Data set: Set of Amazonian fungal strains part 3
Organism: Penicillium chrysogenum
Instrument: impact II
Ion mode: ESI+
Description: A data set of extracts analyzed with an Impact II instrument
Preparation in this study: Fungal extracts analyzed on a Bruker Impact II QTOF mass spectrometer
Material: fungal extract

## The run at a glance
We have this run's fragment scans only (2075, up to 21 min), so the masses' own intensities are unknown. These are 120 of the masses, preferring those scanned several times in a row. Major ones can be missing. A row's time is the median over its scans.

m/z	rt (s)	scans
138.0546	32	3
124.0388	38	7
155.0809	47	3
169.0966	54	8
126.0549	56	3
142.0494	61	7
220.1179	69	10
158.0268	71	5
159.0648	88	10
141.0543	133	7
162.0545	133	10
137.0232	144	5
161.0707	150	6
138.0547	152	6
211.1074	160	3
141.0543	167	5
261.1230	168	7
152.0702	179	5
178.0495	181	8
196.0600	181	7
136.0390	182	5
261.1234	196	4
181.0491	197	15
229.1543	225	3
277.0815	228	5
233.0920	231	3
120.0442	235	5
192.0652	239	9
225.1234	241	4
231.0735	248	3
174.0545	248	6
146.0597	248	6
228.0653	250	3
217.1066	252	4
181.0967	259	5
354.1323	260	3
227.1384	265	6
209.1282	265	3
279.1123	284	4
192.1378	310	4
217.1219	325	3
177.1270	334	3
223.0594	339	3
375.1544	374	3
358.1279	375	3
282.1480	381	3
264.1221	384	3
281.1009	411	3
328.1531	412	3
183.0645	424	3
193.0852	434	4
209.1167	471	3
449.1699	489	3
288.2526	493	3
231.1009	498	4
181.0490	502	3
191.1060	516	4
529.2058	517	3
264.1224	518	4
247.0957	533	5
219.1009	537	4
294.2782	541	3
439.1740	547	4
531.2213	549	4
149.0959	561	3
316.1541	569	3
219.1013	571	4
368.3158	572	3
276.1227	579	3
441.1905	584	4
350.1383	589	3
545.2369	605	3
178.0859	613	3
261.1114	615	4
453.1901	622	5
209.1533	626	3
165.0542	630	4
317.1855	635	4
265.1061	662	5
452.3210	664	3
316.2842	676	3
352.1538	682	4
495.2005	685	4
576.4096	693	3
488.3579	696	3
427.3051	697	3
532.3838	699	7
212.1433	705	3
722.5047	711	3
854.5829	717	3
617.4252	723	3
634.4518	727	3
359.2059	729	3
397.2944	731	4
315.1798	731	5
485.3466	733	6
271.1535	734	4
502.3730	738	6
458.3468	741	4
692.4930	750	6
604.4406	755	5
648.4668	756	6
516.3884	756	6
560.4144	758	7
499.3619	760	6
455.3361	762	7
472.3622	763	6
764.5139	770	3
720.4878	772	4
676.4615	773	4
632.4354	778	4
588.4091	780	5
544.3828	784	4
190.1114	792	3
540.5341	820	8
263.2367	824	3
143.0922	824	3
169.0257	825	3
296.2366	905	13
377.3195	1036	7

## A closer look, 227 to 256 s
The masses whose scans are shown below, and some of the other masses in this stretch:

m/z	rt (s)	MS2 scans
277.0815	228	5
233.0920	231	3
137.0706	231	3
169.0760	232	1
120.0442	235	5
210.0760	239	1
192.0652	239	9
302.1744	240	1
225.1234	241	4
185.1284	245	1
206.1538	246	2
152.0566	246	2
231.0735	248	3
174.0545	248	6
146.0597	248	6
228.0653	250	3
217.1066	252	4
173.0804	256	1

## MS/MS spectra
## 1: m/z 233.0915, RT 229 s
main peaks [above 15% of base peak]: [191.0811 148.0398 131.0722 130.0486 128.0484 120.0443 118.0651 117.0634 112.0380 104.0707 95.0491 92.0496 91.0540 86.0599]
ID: Ion C12H13N2O3+, likely [M+H]+ of C12H12N2O3; structure open.

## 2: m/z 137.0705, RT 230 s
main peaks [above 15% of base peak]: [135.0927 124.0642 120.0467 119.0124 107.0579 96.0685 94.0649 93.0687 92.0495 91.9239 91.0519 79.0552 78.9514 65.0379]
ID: Composition C7H9N2O+; not identified further.
Annotated peaks:
- 65.0379 = C5H5+ (C2H4N2O lost)
- 79.0552 = C6H7+ (CH2N2O lost)
- 92.0495 = C6H6N+ (CH3NO lost)
- 94.0649 = C6H8N+ (HNCO lost)
- 124.0642 = C6H8N2O+•

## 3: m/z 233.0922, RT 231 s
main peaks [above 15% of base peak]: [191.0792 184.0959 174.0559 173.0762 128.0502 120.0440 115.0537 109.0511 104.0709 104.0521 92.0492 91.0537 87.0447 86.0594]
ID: Best ion formula, uncertain: C12H13N2O3+. A better scan would help confirm this.

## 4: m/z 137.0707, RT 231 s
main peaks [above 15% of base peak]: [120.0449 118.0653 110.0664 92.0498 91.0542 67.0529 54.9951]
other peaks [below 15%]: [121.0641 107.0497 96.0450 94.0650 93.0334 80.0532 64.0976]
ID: Composition C7H9N2O+; not identified further.
Annotated peaks:
- 92.0498 = C6H6N+ (CH3NO lost)
- 93.0334 = C6H5O+ (CH4N2 lost)
- 94.0650 = C6H8N+ (HNCO lost)
- 96.0450 = C5H6NO+ (C2H3N lost)
- 120.0449 = C7H6NO+ (NH3 lost)

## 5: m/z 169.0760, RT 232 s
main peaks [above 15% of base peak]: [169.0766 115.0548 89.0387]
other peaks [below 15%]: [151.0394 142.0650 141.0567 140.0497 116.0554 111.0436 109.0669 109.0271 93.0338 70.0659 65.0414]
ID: [M+H]+ of C11H8N2; best candidate, uncertain: Norharman, c1ccc2c(c1)[nH]c1cnccc12. Class: Indoles and derivatives.
Chance of each structure for C11H8N2 [M+H]+:
- Norharman, c1ccc2c(c1)[nH]c1cnccc12, p=0.56
- 5-Carboline, c1ccc2c(c1)[nH]c1ccncc12, p=0.05
- other, p=0.39
Annotated peaks:
- 89.0387 = C7H5+ (C4H4N2 lost)
- 115.0548 = C9H7+ (C2H2N2 lost)
- 140.0497 = C10H6N+ (CH3N lost)
- 142.0650 = C10H8N+ (HCN lost)
- 169.0766 = precursor

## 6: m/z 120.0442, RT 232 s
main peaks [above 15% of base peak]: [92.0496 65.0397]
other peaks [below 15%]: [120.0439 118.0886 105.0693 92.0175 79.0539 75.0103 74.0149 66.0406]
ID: Composition C7H6NO+; not identified further. Another ion of the same compound would help confirm this.
Annotated peaks:
- 92.0496 = C6H6N+ (CO lost)
- 120.0439 = precursor

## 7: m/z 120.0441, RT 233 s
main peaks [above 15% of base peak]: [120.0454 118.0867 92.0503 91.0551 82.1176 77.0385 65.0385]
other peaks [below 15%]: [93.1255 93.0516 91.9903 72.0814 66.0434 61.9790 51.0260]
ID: Composition C7H6NO+; not identified further. Another ion of the same compound would help confirm this.
Annotated peaks:
- 65.0385 = C5H5+ (C2HNO lost)
- 77.0385 = C6H5+ (HNCO lost)
- 92.0503 = C6H6N+ (CO lost)
- 120.0454 = precursor

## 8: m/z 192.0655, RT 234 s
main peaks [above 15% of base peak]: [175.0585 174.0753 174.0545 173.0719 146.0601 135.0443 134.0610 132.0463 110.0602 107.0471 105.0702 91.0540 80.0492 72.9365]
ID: Best ion formula, uncertain: C10H10NO3+.

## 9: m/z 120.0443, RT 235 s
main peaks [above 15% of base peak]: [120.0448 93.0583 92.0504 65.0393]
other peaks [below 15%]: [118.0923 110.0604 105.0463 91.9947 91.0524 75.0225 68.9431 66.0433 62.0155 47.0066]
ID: Best ion formula, uncertain: C7H6NO+. Another ion of the same compound would help confirm this.
Annotated peaks:
- 65.0393 = C5H5+ (C2HNO lost)
- 92.0504 = C6H6N+ (CO lost)
- 120.0448 = precursor

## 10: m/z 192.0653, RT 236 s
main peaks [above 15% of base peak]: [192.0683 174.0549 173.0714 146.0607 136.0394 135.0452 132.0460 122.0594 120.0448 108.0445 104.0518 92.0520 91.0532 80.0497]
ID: Composition C10H10NO3+; not identified further.
Chance of each structure for C10H9NO3 [M+H]+:
- (2-oxo-2,3-dihydro-1H-indol-3-yl)acetic acid, O=C(O)CC1C(O)=Nc2ccccc21, p=0.07
- 3-methyl-1H-4,1-benzoxazepine-2,5-dione, CC1OC(=O)c2ccccc2NC1=O, p=0.06
- other, p=0.87
Annotated peaks:
- 80.0497 = C5H6N+
- 108.0445 = C6H6NO+ (C4H4O2 lost)
- 120.0448 = C7H6NO+ (C3H4O2 lost)
- 122.0594 = C7H8NO+ (C3H2O2 lost)
- 136.0394 = C7H6NO2+ (C3H4O lost)
- 146.0607 = C9H8NO+ (CH2O2 lost)
- 174.0549 = C10H8NO2+ (H2O lost)

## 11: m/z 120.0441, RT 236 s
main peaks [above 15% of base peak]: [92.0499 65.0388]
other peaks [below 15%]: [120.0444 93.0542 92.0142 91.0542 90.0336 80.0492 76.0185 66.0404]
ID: Likely 2-Aminobenzoic acid, Nc1ccccc1C(=O)O or a close isomer (C7H7NO2, [M+H-H2O]+).
Chance of each structure for C7H7NO2 [M+H-H2O]+:
- 2-Aminobenzoic acid, Nc1ccccc1C(=O)O, p=0.46
- other, p=0.54
Annotated peaks:
- 65.0388 = C5H5+ (C2HNO lost)
- 90.0336 = C6H4N+ (CH2O lost)
- 92.0499 = C6H6N+ (CO lost)
- 120.0444 = precursor

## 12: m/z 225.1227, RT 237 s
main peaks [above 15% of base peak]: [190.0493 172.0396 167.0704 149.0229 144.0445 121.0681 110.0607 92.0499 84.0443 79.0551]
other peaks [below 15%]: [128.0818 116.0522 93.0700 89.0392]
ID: Best ion formula, uncertain: C11H17N2O3+.
Annotated peaks:
- 79.0551 = C6H7+
- 84.0443 = C4H6NO+
- 89.0392 = C7H5+
- 92.0499 = C6H6N+
- 93.0700 = C7H9+
- 110.0607 = C6H8NO+
- 144.0445 = C9H6NO+
- 167.0704 = C9H11O3+ (C2H6N2 lost)

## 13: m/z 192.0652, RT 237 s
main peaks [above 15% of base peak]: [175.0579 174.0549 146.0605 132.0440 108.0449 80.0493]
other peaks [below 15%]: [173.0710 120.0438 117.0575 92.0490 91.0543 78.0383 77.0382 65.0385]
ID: Composition C10H10NO3+; not identified further.
Annotated peaks:
- 65.0385 = C5H5+
- 77.0382 = C6H5+
- 80.0493 = C5H6N+
- 91.0543 = C7H7+
- 92.0490 = C6H6N+
- 108.0449 = C6H6NO+ (C4H4O2 lost)
- 120.0438 = C7H6NO+ (C3H4O2 lost)
- 132.0440 = C8H6NO+ (C2H4O2 lost)
- 146.0605 = C9H8NO+ (CH2O2 lost)
- 174.0549 = C10H8NO2+ (H2O lost)

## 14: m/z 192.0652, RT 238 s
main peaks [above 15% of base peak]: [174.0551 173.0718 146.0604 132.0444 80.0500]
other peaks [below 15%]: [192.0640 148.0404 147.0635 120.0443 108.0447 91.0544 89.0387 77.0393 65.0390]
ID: Composition C10H10NO3+; not identified further.
Annotated peaks:
- 65.0390 = C5H5+
- 77.0393 = C6H5+
- 80.0500 = C5H6N+
- 89.0387 = C7H5+
- 91.0544 = C7H7+
- 108.0447 = C6H6NO+ (C4H4O2 lost)
- 120.0443 = C7H6NO+ (C3H4O2 lost)
- 132.0444 = C8H6NO+ (C2H4O2 lost)
- 146.0604 = C9H8NO+ (CH2O2 lost)
- 148.0404 = C8H6NO2+ (C2H4O lost)
- 174.0551 = C10H8NO2+ (H2O lost)
- 192.0640 = precursor

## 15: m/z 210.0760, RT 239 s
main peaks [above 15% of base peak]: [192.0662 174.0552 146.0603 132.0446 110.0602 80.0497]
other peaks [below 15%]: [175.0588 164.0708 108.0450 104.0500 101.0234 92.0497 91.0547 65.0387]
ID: Ion C10H12NO4+, likely [M+H]+ of C10H11NO4; structure open.
Chance of each structure for C10H11NO4 [M+H]+:
- 4-(2-hydroxyanilino)-4-oxobutanoic acid, O=C(O)CCC(=O)Nc1ccccc1O, p=0.39
- 4-(2-amino-5-hydroxyphenyl)-4-oxobutanoic acid, Nc1ccc(O)cc1C(=O)CCC(=O)O, p=0.05
- 3-hydroxy-4-(2-hydroxyphenyl)iminobutanoic acid, O=C(O)CC(O)C=Nc1ccccc1O, p=0.03
- other, p=0.53
Annotated peaks:
- 65.0387 = C5H5+
- 80.0497 = C5H6N+
- 91.0547 = C7H7+
- 92.0497 = C6H6N+
- 101.0234 = C4H5O3+
- 104.0500 = C7H6N+
- 108.0450 = C6H6NO+
- 110.0602 = C6H8NO+
- 132.0446 = C8H6NO+ (C2H6O3 lost)
- 146.0603 = C9H8NO+ (CH2O2 + H2O lost)
- 164.0708 = C9H10NO2+ (CH2O2 lost)
- 174.0552 = C10H8NO2+ (2 H2O lost)
- 192.0662 = C10H10NO3+ (H2O lost)

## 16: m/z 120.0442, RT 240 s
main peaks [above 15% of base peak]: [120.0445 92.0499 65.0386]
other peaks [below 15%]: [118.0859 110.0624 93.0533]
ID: Likely 2-Aminobenzoic acid, Nc1ccccc1C(=O)O or a close isomer (C7H7NO2, [M+H-H2O]+).
Chance of each structure for C7H7NO2 [M+H-H2O]+:
- 2-Aminobenzoic acid, Nc1ccccc1C(=O)O, p=0.47
- other, p=0.53
Annotated peaks:
- 65.0386 = C5H5+ (C2HNO lost)
- 92.0499 = C6H6N+ (CO lost)
- 120.0445 = precursor

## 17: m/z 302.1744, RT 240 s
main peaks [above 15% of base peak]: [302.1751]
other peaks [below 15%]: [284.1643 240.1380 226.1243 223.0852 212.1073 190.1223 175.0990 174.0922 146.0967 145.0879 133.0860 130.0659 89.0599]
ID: Ion C18H24NO3+, likely [M+H]+ of C18H23NO3; structure open.
Chance of each structure for C18H23NO3 [M+H]+:
- Dihydrocodeine, COc1ccc2c3c1OC1C(O)CCC4C(C2)N(C)CCC341, p=0.12
- other, p=0.88
Annotated peaks:
- 130.0659 = C9H8N+
- 145.0879 = C10H11N+•
- 146.0967 = C10H12N+
- 174.0922 = C11H12NO+
- 175.0990 = C11H13NO+•
- 190.1223 = C12H16NO+
- 212.1073 = C14H14NO+ (C4H10O2 lost)
- 240.1380 = C16H18NO+ (C2H6O2 lost)
- 284.1643 = C18H22NO2+ (H2O lost)
- 302.1751 = precursor

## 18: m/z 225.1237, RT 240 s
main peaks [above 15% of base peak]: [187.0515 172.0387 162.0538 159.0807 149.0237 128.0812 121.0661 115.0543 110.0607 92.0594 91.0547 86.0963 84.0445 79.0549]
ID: Best ion formula, uncertain: C11H17N2O3+. A better scan would help confirm this.
Annotated peaks:
- 79.0549 = C6H7+
- 84.0445 = C4H6NO+
- 86.0963 = C5H12N+
- 91.0547 = C7H7+
- 110.0607 = C6H8NO+
- 115.0543 = C9H7+

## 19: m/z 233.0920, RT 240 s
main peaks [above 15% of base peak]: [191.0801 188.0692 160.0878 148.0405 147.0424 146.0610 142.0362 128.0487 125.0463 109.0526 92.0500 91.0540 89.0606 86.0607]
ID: Best ion formula, uncertain: C12H13N2O3+. A better scan would help confirm this.

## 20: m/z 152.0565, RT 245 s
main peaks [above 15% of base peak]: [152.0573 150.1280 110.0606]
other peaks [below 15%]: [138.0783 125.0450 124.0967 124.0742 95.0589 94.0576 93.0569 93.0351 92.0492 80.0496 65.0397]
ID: Fragments with one fitting formula: 92.0492 C6H6N+, 80.0496 C5H6N+. Formula: undetermined. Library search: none.

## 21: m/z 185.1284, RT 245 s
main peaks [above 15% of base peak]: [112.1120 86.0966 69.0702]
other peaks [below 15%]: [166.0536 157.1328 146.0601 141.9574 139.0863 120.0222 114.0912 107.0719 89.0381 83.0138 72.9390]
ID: Best ion formula, uncertain: C9H17N2O2+. Class: Carboxylic acids and derivatives.
Chance of each structure for C9H16N2O2 [M+H]+:
- 3-methyl-6-(2-methylpropyl)piperazine-2,5-dione, CC(C)CC1NC(=O)C(C)NC1=O, p=0.14
- 3-[(2S)-Butan-2-yl]-6-methylpiperazine-2,5-dione, CCC(C)C1NC(=O)C(C)NC1=O, p=0.08
- other, p=0.78
Annotated peaks:
- 69.0702 = C5H9+
- 86.0966 = C5H12N+ (C4H5NO2 lost)
- 89.0381 = C7H5+
- 112.1120 = C7H14N+ (C2H3NO2 lost)
- 114.0912 = C6H12NO+ (C3H5NO lost)
- 139.0863 = C7H11N2O+ (C2H6O lost)
- 157.1328 = C8H17N2O+ (CO lost)

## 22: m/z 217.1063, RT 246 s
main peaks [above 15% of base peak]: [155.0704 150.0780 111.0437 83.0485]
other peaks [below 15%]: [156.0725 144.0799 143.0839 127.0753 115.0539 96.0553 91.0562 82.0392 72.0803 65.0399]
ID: Best ion formula, uncertain: C10H17O5+. This spectrum alone may not be enough to confirm it. Some main peaks are unassigned, so the spectrum may be mixed.

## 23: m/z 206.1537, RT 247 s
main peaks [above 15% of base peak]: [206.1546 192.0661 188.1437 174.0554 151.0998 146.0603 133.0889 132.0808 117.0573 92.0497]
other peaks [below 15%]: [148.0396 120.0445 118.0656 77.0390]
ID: Ion C13H20NO+, likely [M+H]+ of C13H19NO; structure open. Some main peaks are unassigned, so the spectrum may be mixed.

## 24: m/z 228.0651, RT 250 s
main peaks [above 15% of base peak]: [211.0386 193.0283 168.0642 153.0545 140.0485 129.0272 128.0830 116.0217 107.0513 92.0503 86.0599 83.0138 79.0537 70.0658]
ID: Mass differences fit NH3 to 211.0386, H2O + NH3 to 193.0283. Fragments with one fitting formula: 92.0503 C6H6N+, 86.0599 C4H8NO+, 83.0138 C4H3O2+, 79.0537 C6H7+, 70.0658 C4H8N+. Often a marker: 70.0658 (proline immonium); isomers are possible. Formula: undetermined. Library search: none.

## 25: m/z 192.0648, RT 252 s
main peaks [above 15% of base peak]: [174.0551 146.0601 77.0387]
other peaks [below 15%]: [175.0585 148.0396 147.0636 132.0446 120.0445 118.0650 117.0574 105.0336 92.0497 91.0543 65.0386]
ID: This mass peaks at the same time as that of scan 15, and the two masses fit one molecule, C10H11NO4, as [M+H]+ there and [M+H-H2O]+ here. Going by this scan only: C10H9NO3, [M+H]+: (2-oxo-2,3-dihydro-1H-indol-3-yl)acetic acid or an isomer (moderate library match). O=C(O)CC1C(=O)Nc2ccccc21. Belongs to Organoheterocyclic compounds > Indoles and derivatives.
Annotated peaks:
- 77.0387 = C6H5+
- 91.0543 = C7H7+
- 118.0650 = C8H8N+ (C2H2O3 lost)
- 132.0446 = C8H6NO+ (C2H4O2 lost)
- 146.0601 = C9H8NO+ (CH2O2 lost)
- 174.0551 = C10H8NO2+ (H2O lost)

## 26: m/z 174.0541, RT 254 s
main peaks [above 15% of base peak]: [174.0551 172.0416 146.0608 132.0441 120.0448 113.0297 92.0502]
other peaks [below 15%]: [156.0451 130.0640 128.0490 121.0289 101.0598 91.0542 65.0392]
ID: Composition C10H8NO2+; not identified further.
Annotated peaks:
- 65.0392 = C5H5+
- 91.0542 = C7H7+ (C3HNO2 lost)
- 92.0502 = C6H6N+ (C4H2O2 lost)
- 120.0448 = C7H6NO+ (C3H2O lost)
- 121.0289 = C7H5O2+ (C3H3N lost)
- 128.0490 = C9H6N+ (CH2O2 lost)
- 132.0441 = C8H6NO+ (C2H2O lost)
- 146.0608 = C9H8NO+ (CO lost)
- 156.0451 = C10H6NO+ (H2O lost)
- 174.0551 = precursor

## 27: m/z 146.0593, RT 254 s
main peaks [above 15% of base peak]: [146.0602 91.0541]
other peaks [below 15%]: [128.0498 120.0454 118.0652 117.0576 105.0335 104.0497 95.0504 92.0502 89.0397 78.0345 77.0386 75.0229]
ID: Composition C9H8NO+; not identified further.
Annotated peaks:
- 77.0386 = C6H5+ (C3H3NO lost)
- 78.0345 = C5H4N+ (C4H4O lost)
- 91.0541 = C7H7+ (C2HNO lost)
- 92.0502 = C6H6N+ (C3H2O lost)
- 104.0497 = C7H6N+ (C2H2O lost)
- 105.0335 = C7H5O+ (C2H3N lost)
- 117.0576 = C8H7N+•
- 118.0652 = C8H8N+ (CO lost)
- 120.0454 = C7H6NO+ (C2H2 lost)
- 128.0498 = C9H6N+ (H2O lost)
- 146.0602 = precursor

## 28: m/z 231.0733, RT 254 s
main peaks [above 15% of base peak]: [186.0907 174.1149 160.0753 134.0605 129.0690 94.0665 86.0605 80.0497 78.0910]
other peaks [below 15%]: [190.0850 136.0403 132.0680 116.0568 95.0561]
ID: Fragments with one fitting formula: 86.0605 C4H8NO+, 80.0497 C5H6N+. Formula: undetermined. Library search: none.

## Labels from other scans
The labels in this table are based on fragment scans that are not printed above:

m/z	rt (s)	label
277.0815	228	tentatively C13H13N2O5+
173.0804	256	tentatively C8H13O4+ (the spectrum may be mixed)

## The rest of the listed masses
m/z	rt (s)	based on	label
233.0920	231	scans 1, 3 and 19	probably C12H12N2O3 [M+H]+
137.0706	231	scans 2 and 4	C7H9N2O+
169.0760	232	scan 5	tentatively Norharman, C11H8N2 [M+H]+
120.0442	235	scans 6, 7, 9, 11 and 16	likely 2-Aminobenzoic acid or an isomer, C7H7NO2 [M+H-H2O]+
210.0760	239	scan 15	probably C10H11NO4 [M+H]+
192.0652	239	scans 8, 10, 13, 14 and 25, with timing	tentatively (2-oxo-2,3-dihydro-1H-indol-3-yl)acetic acid or an isomer, C10H9NO3 [M+H]+, though it may just be [M+H-H2O]+ of the molecule that gives 210.0760 (C10H11NO4)
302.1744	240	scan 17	probably C18H23NO3 [M+H]+
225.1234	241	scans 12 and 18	tentatively C11H17N2O3+
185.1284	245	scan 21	tentatively C9H17N2O2+
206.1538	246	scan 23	probably C13H19NO [M+H]+ (the spectrum may be mixed)
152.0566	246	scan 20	unknown
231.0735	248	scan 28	unknown
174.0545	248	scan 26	C10H8NO2+
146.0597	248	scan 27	C9H8NO+
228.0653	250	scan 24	unknown
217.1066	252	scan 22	tentatively C10H17O5+ (the spectrum may be mixed)